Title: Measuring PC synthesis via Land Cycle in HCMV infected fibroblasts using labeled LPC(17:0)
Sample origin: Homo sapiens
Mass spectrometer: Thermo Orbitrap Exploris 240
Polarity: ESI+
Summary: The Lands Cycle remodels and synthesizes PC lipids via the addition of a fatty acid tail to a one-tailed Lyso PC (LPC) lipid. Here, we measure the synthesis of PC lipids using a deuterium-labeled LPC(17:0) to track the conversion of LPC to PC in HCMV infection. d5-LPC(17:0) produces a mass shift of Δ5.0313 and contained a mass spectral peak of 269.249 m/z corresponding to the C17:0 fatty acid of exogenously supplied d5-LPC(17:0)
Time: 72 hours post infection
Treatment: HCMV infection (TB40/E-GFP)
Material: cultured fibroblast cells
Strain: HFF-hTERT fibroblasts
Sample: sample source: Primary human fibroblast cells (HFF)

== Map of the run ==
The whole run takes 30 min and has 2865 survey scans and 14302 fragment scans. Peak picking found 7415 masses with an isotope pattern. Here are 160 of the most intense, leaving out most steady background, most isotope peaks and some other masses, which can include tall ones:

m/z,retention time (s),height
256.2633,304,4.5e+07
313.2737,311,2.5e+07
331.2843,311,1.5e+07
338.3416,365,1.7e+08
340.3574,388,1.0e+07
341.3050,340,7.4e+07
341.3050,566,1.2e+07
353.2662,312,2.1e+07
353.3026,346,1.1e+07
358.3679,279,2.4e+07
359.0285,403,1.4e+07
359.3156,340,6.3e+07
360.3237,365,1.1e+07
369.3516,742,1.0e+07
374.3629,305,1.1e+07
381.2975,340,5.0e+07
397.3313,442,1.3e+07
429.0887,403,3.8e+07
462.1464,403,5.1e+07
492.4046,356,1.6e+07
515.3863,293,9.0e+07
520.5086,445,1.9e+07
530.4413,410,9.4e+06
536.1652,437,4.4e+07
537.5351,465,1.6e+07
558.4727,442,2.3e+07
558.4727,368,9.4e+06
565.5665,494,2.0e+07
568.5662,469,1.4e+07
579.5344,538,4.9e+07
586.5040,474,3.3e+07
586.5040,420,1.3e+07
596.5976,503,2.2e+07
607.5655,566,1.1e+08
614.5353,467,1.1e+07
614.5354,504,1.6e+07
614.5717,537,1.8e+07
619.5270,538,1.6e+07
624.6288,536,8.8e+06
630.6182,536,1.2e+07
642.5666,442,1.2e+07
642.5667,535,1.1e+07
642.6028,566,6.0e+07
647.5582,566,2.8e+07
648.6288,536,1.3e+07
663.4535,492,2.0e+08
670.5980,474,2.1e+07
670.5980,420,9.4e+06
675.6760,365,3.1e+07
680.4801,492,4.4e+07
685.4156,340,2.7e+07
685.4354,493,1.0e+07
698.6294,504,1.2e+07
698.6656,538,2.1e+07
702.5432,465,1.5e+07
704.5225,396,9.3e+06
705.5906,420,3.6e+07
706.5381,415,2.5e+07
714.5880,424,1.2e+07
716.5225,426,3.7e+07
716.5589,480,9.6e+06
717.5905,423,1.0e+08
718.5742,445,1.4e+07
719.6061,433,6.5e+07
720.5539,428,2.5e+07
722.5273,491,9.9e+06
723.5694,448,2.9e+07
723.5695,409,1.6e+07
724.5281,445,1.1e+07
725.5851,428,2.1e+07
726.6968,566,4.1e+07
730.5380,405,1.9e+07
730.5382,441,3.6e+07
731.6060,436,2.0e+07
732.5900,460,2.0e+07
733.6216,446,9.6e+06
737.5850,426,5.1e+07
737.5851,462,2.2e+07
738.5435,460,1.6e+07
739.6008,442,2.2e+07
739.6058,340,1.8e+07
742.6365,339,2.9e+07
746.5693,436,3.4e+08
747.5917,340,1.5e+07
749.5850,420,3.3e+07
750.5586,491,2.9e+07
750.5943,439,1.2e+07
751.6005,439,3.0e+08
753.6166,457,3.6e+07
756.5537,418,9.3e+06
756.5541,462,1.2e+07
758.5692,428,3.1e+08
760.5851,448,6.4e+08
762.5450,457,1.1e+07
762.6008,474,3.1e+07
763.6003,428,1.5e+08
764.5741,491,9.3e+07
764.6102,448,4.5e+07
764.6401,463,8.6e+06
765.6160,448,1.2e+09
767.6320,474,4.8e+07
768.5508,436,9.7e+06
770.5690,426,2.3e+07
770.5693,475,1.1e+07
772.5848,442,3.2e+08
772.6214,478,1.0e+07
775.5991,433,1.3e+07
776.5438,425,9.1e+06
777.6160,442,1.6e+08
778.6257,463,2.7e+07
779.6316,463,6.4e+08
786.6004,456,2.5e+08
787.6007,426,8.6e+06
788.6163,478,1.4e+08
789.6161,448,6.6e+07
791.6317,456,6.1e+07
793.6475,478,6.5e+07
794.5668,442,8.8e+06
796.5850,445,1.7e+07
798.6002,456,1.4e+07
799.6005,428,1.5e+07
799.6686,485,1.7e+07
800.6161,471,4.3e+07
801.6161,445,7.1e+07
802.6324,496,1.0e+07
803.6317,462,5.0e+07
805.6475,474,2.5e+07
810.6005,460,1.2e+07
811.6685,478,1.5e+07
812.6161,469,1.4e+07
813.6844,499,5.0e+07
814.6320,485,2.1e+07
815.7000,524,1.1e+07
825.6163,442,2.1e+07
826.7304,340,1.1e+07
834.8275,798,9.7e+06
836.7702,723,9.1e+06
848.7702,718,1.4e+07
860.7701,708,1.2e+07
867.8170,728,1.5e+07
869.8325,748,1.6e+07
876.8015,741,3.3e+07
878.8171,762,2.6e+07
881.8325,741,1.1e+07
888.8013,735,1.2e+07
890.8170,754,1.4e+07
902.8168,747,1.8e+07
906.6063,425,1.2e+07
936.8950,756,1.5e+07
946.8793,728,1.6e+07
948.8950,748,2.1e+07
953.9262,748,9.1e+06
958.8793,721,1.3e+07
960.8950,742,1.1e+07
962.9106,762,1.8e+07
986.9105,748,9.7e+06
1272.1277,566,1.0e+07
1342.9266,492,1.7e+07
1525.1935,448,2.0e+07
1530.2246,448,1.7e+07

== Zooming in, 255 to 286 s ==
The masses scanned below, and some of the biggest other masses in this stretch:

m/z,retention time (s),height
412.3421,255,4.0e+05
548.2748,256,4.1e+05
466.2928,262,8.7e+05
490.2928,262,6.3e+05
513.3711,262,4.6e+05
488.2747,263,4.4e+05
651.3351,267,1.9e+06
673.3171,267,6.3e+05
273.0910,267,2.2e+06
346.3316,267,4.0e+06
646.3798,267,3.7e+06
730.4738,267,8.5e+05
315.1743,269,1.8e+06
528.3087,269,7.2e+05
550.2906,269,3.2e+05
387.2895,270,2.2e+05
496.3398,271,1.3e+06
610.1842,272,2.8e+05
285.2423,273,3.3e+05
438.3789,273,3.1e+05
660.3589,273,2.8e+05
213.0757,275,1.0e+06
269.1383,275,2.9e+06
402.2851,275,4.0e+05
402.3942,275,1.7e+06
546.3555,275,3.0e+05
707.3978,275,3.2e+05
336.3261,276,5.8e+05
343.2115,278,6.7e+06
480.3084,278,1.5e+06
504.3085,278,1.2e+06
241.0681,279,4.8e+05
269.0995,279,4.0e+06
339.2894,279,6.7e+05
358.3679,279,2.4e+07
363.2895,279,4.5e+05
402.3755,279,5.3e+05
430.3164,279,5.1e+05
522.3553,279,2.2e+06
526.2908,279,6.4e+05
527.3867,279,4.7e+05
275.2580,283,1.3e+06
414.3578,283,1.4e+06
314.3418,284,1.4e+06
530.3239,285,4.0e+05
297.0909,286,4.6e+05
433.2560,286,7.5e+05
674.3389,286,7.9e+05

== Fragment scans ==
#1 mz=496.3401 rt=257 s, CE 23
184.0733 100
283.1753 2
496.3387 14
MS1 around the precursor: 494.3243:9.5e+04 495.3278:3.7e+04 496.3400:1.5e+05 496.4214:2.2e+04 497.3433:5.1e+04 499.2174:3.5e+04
Composition C24H51NO7P+; not identified further.
Peak assignments: 496.3387 C24H51NO7P+ precursor; 184.0733 C5H15NO4P+

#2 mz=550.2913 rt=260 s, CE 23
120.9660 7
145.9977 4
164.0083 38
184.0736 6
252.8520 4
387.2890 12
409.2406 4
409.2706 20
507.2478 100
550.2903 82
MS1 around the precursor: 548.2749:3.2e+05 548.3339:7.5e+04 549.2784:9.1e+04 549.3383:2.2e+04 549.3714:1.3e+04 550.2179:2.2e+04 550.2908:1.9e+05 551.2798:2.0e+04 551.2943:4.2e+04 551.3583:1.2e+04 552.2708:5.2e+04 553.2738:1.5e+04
Composition C27H46NNaO7P+; not identified further.
Peak assignments: 550.2903 C27H46NNaO7P+ precursor; 507.2478 C25H41NaO7P+ (C2H5N lost); 409.2706 C25H38NaO3+; 387.2890 C25H39O3+; 164.0083 C2H8NNaO4P+; 145.9977 C2H6NNaO3P+

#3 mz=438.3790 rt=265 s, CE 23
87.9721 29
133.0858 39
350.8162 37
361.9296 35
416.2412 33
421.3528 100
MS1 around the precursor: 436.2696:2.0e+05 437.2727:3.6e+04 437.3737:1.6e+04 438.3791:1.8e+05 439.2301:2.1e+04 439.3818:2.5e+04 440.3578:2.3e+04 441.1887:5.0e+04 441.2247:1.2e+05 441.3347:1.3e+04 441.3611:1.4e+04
Likely formula C23H48O6 ([M+NH4]+, ion C23H52NO6+). This scan alone may not settle the call.
Peak assignments: 421.3528 C23H49O6+ (NH3 lost)
Candidates for C23H48O6 [M+NH4]+, with the chance of each: 2-[2-[2-[2-(2-tridecoxyethoxy)ethoxy]ethoxy]ethoxy]ethanol, CCCCCCCCCCCCCOCCOCCOCCOCCOCCO: 0.18; something else: 0.82

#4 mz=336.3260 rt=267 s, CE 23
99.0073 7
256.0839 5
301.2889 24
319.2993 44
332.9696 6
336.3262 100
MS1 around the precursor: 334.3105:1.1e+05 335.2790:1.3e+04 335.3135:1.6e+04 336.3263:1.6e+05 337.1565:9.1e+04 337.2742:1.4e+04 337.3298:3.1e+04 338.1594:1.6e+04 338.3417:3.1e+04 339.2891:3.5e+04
Composition C22H42NO+; not identified further.
Peak assignments: 336.3262 C22H42NO+ precursor; 319.2993 C22H39O+ (NH3 lost); 301.2889 C22H37+ (H2O + NH3 lost)

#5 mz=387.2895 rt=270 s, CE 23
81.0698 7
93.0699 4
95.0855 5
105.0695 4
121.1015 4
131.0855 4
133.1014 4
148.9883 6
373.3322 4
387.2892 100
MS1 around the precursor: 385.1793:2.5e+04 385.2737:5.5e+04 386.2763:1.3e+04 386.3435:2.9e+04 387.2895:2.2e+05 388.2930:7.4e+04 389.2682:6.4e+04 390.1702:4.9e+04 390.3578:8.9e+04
Appears at about the same time as scan 2, which has this ion among its fragments, so it may be a piece broken off in the ion source. Going by this scan only: Composition C25H39O3+; not identified further.
Peak assignments: 387.2892 C25H39O3+ precursor; 133.1014 C10H13+; 131.0855 C10H11+; 121.1015 C9H13+; 105.0695 C8H9+; 95.0855 C7H11+; 93.0699 C7H9+; 81.0698 C6H9+
Candidates for C25H38O3 [M+H]+, with the chance of each: CC1(C)CCCC2(C)C1CCC1(C)C2CC(O)C2(C)C(C=O)C(C=O)=CCC12: 0.14; C=C1CCCC2C1(C)CCC(C)C2(C)CCC(C)=CCC(O)C1=CC(=O)OC1: 0.03; something else: 0.83

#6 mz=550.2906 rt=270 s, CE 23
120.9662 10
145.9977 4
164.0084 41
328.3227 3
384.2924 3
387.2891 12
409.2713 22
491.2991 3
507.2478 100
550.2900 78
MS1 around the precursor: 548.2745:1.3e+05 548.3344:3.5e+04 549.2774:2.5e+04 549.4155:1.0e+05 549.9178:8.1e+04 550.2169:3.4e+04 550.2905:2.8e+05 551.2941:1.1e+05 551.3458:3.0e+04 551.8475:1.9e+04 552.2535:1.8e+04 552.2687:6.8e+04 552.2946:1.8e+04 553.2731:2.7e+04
Likely formula C27H46NO7P ([M+Na]+, ion C27H46NNaO7P+).
Peak assignments: 550.2900 C27H46NNaO7P+ precursor; 507.2478 C25H41NaO7P+ (C2H5N lost); 387.2891 C25H39O3+; 164.0084 C2H8NNaO4P+; 145.9977 C2H6NNaO3P+

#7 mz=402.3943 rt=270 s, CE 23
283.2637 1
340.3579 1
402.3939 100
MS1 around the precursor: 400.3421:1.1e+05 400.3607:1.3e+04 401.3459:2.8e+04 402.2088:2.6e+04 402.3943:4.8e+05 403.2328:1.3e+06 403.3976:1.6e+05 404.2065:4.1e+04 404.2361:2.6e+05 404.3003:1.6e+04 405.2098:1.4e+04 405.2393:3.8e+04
Best ion formula, uncertain: C24H52NO3+. This scan alone may not settle the call.

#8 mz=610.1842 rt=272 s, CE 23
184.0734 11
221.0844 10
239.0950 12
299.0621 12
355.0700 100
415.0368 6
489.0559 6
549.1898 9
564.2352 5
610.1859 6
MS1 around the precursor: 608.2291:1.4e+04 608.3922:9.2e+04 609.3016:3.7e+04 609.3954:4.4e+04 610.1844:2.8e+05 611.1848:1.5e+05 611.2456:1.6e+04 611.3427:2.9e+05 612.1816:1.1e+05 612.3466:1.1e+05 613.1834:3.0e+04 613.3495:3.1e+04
Reads as siloxane background ion.

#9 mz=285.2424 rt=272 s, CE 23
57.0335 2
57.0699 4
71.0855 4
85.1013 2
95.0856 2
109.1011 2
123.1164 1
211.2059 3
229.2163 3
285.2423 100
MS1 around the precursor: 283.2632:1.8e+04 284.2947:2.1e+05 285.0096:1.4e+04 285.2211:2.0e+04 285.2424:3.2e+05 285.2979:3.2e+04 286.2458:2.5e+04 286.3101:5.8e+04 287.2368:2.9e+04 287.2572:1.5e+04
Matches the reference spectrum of MG 14:0: C17H34O4, ion [M+H-H2O]+.
Peak assignments: 285.2423 C17H33O3+ precursor; 229.2163 C14H29O2+ (C3H4O lost); 211.2059 C14H27O+ (C3H6O2 lost); 123.1164 C9H15+; 109.1011 C8H13+; 95.0856 C7H11+; 85.1013 C6H13+; 71.0855 C5H11+; 57.0699 C4H9+; 57.0335 C3H5O+

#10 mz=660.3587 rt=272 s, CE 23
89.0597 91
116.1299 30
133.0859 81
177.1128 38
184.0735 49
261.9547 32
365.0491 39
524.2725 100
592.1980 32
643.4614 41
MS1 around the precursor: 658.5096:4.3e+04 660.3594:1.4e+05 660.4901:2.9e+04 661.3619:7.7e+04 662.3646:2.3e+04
No confident match or formula.

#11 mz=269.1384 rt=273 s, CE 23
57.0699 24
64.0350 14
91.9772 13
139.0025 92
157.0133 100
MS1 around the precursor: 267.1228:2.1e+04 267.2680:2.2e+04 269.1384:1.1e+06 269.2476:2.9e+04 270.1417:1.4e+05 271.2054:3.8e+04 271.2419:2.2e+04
Likely formula C14H20O5 ([M+H]+, ion C14H21O5+). Likely class: Furans.
Peak assignments: 157.0133 C6H5O5+; 57.0699 C4H9+

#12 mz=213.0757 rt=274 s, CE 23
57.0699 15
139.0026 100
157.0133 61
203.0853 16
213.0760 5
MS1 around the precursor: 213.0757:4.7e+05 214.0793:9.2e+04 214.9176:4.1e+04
Likely formula C10H12O5 ([M+H]+, ion C10H13O5+).
Peak assignments: 213.0760 C10H13O5+ precursor; 157.0133 C6H5O5+ (C4H8 lost); 57.0699 C4H9+
Candidates for C10H12O5 [M+H]+, with the chance of each: 2-butoxycarbonylfuran-3-carboxylic acid, CCCCOC(=O)c1occc1C(=O)O: 0.09; 3-butoxycarbonylfuran-2-carboxylic acid, CCCCOC(=O)c1ccoc1C(=O)O: 0.03; something else: 0.88

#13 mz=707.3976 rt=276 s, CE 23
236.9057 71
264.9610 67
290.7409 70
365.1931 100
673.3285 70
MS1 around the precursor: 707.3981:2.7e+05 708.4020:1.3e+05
Best ion formula, uncertain: C36H60NaO12+.

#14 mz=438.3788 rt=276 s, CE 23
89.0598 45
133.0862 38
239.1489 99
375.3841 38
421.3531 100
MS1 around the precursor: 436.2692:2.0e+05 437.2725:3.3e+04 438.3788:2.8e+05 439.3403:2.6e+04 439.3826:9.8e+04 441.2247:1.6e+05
Likely formula C23H48O6 ([M+NH4]+, ion C23H52NO6+).
Peak assignments: 421.3531 C23H49O6+ (NH3 lost); 239.1489 C10H23O6+
Candidates for C23H48O6 [M+NH4]+, with the chance of each: 2-[2-[2-[2-(2-tridecoxyethoxy)ethoxy]ethoxy]ethoxy]ethanol, CCCCCCCCCCCCCOCCOCCOCCOCCOCCO: 0.25; something else: 0.75

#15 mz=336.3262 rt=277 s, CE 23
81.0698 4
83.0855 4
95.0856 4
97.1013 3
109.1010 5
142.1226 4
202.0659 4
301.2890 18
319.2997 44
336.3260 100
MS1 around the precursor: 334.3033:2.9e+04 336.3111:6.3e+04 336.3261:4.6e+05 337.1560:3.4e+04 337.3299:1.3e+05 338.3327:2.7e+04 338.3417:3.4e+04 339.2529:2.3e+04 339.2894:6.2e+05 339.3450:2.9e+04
Composition C22H42NO+; not identified further.
Peak assignments: 336.3260 C22H42NO+ precursor; 319.2997 C22H39O+ (NH3 lost); 301.2890 C22H37+ (H2O + NH3 lost); 142.1226 C8H16NO+; 109.1010 C8H13+; 97.1013 C7H13+; 95.0856 C7H11+; 83.0855 C6H11+; 81.0698 C6H9+

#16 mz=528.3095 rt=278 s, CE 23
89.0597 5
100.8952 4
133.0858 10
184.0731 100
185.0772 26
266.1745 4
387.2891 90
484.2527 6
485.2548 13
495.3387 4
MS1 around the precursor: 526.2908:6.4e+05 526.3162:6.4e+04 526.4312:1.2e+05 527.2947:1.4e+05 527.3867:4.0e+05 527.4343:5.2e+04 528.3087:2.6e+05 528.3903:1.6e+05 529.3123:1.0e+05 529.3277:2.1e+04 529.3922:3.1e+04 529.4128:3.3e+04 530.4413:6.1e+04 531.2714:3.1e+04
Appears at about the same time as scan 6, and the two masses fit one molecule, C27H46NO7P, as [M+Na]+ there and [M+H]+ here. That would make the ion C27H47NO7P+.
Peak assignments: 485.2548 C24H40NO7P+•; 387.2891 C25H39O3+; 266.1745 C15H24NO3+; 184.0731 C5H15NO4P+

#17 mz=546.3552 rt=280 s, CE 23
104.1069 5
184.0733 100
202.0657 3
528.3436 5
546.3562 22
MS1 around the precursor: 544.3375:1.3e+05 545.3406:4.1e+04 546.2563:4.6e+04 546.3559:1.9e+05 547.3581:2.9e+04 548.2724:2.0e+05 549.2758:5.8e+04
LPC 20:3, C28H52NO7P, [M+H]+; lysophosphatidylcholine by its class-specific fragments.
Peak assignments: 546.3562 C28H53NO7P+ precursor; 528.3436 C28H51NO6P+ (H2O lost); 184.0733 C5H15NO4P+; 104.1069 C5H14NO+

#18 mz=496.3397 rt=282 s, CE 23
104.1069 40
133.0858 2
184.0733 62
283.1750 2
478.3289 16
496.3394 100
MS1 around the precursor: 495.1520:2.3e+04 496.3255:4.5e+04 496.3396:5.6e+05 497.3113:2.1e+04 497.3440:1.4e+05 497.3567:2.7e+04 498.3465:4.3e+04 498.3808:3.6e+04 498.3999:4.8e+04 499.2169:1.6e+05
Level 3: LPC 16:0 | C24H50NO7P | [M+H]+. Branching and the place of the chain on the backbone are not determined.
Peak assignments: 496.3394 C24H51NO7P+ precursor; 478.3289 C24H49NO6P+ (H2O lost); 184.0733 C5H15NO4P+; 104.1069 C5H14NO+

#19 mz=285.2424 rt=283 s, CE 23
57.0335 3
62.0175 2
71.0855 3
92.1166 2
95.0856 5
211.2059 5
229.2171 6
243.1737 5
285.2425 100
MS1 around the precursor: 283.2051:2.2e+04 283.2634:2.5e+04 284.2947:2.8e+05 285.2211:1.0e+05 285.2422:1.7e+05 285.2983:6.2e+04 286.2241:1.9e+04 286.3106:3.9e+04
Best ion formula, uncertain: C17H33O3+.
Peak assignments: 285.2425 C17H33O3+ precursor; 229.2171 C14H29O2+ (C3H4O lost); 211.2059 C14H27O+ (C3H6O2 lost); 95.0856 C7H11+; 71.0855 C5H11+; 57.0335 C3H5O+

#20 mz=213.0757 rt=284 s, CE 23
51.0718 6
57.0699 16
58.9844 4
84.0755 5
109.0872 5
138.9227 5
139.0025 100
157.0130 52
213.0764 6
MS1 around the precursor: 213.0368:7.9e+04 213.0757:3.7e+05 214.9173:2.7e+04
Likely formula C10H12O5 ([M+H]+, ion C10H13O5+).
Peak assignments: 213.0764 C10H13O5+ precursor; 157.0130 C6H5O5+ (C4H8 lost); 57.0699 C4H9+
Candidates for C10H12O5 [M+H]+, with the chance of each: 2-butoxycarbonylfuran-3-carboxylic acid, CCCCOC(=O)c1occc1C(=O)O: 0.08; 3-butoxycarbonylfuran-2-carboxylic acid, CCCCOC(=O)c1ccoc1C(=O)O: 0.03; something else: 0.89

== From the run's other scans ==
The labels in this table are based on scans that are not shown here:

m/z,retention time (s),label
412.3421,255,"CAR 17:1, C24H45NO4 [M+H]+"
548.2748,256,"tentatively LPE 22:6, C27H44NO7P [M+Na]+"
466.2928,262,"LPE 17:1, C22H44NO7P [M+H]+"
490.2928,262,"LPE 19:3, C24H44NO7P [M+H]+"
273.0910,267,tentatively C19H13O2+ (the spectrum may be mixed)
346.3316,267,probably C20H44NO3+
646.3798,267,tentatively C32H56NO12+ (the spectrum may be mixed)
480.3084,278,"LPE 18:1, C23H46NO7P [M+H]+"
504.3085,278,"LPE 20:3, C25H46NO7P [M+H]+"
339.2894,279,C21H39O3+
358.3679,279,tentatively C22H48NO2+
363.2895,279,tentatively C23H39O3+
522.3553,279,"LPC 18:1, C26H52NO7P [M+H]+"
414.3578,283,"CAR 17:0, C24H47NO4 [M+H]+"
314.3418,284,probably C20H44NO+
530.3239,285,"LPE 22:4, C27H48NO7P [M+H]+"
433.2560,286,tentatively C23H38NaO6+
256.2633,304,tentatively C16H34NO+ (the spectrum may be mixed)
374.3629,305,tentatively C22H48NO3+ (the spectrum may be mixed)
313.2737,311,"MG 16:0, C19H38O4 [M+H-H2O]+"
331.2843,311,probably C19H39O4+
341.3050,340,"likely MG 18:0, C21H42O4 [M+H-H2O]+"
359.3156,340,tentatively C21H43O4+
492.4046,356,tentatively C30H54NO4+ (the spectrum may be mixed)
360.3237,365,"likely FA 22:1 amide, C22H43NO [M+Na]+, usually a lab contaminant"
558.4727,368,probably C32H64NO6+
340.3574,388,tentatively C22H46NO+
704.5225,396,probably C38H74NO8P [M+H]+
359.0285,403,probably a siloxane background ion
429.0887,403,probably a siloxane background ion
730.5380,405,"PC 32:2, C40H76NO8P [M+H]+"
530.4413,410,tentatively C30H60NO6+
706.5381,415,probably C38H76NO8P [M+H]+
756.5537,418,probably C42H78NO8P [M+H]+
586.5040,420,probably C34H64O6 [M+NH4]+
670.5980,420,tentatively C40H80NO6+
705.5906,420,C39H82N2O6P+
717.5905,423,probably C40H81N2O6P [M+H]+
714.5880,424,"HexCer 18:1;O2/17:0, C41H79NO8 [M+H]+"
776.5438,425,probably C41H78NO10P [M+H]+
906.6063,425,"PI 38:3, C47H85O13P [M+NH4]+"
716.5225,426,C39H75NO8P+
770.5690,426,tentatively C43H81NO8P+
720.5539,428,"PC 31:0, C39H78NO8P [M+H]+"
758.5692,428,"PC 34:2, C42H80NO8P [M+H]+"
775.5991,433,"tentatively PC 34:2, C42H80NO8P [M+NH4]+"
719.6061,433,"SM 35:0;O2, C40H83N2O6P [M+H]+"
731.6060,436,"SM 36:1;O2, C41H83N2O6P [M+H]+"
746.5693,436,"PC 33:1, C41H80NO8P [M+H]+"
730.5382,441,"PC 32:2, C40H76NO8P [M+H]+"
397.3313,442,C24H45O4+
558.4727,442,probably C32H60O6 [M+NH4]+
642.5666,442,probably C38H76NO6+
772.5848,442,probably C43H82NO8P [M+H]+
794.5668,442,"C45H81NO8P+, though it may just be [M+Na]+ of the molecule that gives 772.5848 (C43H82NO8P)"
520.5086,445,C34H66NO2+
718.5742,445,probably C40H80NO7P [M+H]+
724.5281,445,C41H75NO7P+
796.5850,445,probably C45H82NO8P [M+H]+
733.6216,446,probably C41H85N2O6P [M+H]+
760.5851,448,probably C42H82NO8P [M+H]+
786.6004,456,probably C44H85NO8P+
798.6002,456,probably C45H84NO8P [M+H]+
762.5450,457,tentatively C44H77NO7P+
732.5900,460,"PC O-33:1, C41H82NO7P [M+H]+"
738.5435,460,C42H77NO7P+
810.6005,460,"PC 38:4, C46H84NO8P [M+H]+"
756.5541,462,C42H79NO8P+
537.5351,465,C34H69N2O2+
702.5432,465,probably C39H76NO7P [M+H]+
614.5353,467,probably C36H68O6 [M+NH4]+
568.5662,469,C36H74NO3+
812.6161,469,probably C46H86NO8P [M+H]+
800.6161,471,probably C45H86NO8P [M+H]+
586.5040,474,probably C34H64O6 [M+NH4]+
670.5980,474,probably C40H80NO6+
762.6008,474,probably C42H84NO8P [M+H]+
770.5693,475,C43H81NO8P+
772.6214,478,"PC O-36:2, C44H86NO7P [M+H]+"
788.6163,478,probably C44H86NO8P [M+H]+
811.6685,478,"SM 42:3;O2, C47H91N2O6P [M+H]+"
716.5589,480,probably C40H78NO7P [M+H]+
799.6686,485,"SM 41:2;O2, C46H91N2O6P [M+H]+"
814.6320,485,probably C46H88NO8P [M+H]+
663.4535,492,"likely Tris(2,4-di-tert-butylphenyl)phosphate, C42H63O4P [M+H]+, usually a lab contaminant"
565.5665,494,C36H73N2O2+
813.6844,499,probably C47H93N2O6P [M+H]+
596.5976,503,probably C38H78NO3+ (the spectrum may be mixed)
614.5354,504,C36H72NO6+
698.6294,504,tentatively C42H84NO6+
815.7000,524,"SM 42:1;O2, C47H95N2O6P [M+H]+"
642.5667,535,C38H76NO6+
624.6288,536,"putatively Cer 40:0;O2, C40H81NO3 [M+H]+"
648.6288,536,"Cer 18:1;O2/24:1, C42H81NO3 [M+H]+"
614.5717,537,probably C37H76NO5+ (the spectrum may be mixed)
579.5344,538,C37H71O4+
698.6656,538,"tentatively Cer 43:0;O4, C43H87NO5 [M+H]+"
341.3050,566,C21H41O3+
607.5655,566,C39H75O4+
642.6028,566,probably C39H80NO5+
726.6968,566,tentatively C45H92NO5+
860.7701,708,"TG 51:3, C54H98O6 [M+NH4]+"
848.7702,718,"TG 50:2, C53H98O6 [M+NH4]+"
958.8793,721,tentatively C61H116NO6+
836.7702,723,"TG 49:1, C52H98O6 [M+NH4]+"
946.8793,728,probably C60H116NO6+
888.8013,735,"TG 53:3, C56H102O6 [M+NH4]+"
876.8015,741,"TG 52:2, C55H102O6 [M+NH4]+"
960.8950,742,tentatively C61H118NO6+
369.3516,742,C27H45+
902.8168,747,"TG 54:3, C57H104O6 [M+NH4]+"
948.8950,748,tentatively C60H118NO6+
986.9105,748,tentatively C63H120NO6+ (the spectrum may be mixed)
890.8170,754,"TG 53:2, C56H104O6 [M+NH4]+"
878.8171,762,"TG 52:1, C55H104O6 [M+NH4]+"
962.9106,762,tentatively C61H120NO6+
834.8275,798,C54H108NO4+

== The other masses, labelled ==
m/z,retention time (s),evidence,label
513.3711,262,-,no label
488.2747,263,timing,probably [M+Na]+ of the molecule that gives 466.2928 (LPE 17:1)
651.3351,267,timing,probably [M+Na]+ of the molecule that gives 646.3798 (tentatively C32H52O12)
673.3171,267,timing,probably [M+2Na-H]+ of the molecule that gives 646.3798 (tentatively C32H52O12)
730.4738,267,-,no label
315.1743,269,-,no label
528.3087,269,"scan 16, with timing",probably [M+H]+ of the molecule that gives 550.2906 (C27H46NO7P)
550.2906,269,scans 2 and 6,probably C27H46NO7P [M+Na]+
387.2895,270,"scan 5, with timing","C25H39O3+, probably an in-source fragment of the molecule that gives 550.2906 (C27H46NO7P)"
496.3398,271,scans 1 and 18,"LPC 16:0, C24H50NO7P [M+H]+"
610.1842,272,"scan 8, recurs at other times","probably a siloxane background ion (perhaps background, or a peak's tail)"
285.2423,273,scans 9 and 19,"putatively MG 14:0, C17H34O4 [M+H-H2O]+"
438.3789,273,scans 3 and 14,probably C23H48O6 [M+NH4]+
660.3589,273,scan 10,no label
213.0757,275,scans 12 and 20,probably C10H12O5 [M+H]+
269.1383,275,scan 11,probably C14H20O5 [M+H]+
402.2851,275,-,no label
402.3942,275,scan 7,tentatively C24H52NO3+
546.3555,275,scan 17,"LPC 20:3, C28H52NO7P [M+H]+"
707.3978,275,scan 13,tentatively C36H60NaO12+
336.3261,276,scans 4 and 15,C22H42NO+
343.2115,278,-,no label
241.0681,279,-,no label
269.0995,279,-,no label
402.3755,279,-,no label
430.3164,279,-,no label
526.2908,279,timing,probably [M+Na]+ of the molecule that gives 504.3085 (LPE 20:3)
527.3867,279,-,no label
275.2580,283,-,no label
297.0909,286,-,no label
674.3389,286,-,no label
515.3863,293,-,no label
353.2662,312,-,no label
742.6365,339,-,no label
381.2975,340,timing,probably [M+Na]+ of the molecule that gives 359.3156 (tentatively C21H42O4)
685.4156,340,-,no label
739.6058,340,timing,probably [2M+Na]+ of the molecule that gives 341.3050 (likely MG 18:0)
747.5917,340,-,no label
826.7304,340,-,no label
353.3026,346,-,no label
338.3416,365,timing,"probably [M+H]+ of the molecule that gives 360.3237 (likely FA 22:1 amide), usually a lab contaminant"
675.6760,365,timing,"probably [2M+H]+ of the molecule that gives 360.3237 (likely FA 22:1 amide), usually a lab contaminant"
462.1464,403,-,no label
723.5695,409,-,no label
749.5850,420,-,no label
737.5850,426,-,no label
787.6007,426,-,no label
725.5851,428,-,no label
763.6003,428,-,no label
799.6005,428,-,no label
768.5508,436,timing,probably [M+Na]+ of the molecule that gives 746.5693 (PC 33:1)
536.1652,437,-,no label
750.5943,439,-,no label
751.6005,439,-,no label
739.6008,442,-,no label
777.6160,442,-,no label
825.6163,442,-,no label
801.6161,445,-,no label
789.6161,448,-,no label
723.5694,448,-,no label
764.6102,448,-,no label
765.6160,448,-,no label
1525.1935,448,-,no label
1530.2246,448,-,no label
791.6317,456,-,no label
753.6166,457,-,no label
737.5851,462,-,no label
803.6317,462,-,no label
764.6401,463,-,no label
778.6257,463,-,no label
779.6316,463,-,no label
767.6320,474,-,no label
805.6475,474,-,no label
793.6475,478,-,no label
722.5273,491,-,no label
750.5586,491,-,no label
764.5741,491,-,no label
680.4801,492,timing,"probably [M+NH4]+ of the molecule that gives 663.4535 (likely Tris(2,4-di-tert-butylphenyl)phosphate), usually a lab contaminant"
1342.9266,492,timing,"probably [2M+NH4]+ of the molecule that gives 663.4535 (likely Tris(2,4-di-tert-butylphenyl)phosphate), usually a lab contaminant"
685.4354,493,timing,"probably [M+Na]+ of the molecule that gives 663.4535 (likely Tris(2,4-di-tert-butylphenyl)phosphate), usually a lab contaminant"
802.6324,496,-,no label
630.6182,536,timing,probably [M+H-H2O]+ of the molecule that gives 648.6288 (Cer 18:1;O2/24:1)
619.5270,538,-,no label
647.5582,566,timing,probably [M+Na]+ of the molecule that gives 642.6028 (C39H76O5)
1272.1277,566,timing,probably [2M+Na]+ of the molecule that gives 642.6028 (C39H76O5)
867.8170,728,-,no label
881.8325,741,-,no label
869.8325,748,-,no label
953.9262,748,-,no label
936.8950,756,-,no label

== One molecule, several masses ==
- At 262 s, 2 masses probably come from one molecule, LPE 17:1 (C22H44NO7P): 466.2928 [M+H]+ and 488.2747 [M+Na]+.
- At 267 s, 3 masses probably come from one molecule, C32H52O12: 646.3798 [M+NH4]+, 651.3351 [M+Na]+ and 673.3171 [M+2Na-H]+.
- At 269 s, 3 masses probably come from one molecule, C27H46NO7P: 550.2906 [M+Na]+, 528.3087 [M+H]+ and 387.2895 fragment.
- At 278 s, 2 masses probably come from one molecule, LPE 20:3 (C25H46NO7P): 504.3085 [M+H]+ and 526.2908 [M+Na]+.
- At 340 s, 2 masses probably come from one molecule, likely MG 18:0 (C21H42O4): 341.3050 [M+H-H2O]+ and 739.6058 [2M+Na]+.
- At 340 s, 2 masses probably come from one molecule, C21H42O4: 359.3156 [M+H]+ and 381.2975 [M+Na]+.
- At 365 s, 3 masses probably come from one molecule, likely FA 22:1 amide (C22H43NO), usually a lab contaminant: 360.3237 [M+Na]+, 338.3416 [M+H]+ and 675.6760 [2M+H]+.
- At 436 s, 2 masses probably come from one molecule, PC 33:1 (C41H80NO8P): 746.5693 [M+H]+ and 768.5508 [M+Na]+.
- At 492 s, 4 masses probably come from one molecule, likely Tris(2,4-di-tert-butylphenyl)phosphate (C42H63O4P), usually a lab contaminant: 663.4535 [M+H]+, 685.4354 [M+Na]+, 680.4801 [M+NH4]+ and 1342.9266 [2M+NH4]+.
- At 536 s, 2 masses probably come from one molecule, Cer 18:1;O2/24:1 (C42H81NO3): 648.6288 [M+H]+ and 630.6182 [M+H-H2O]+.
- At 566 s, 3 masses probably come from one molecule, C39H76O5: 642.6028 [M+NH4]+, 647.5582 [M+Na]+ and 1272.1277 [2M+Na]+.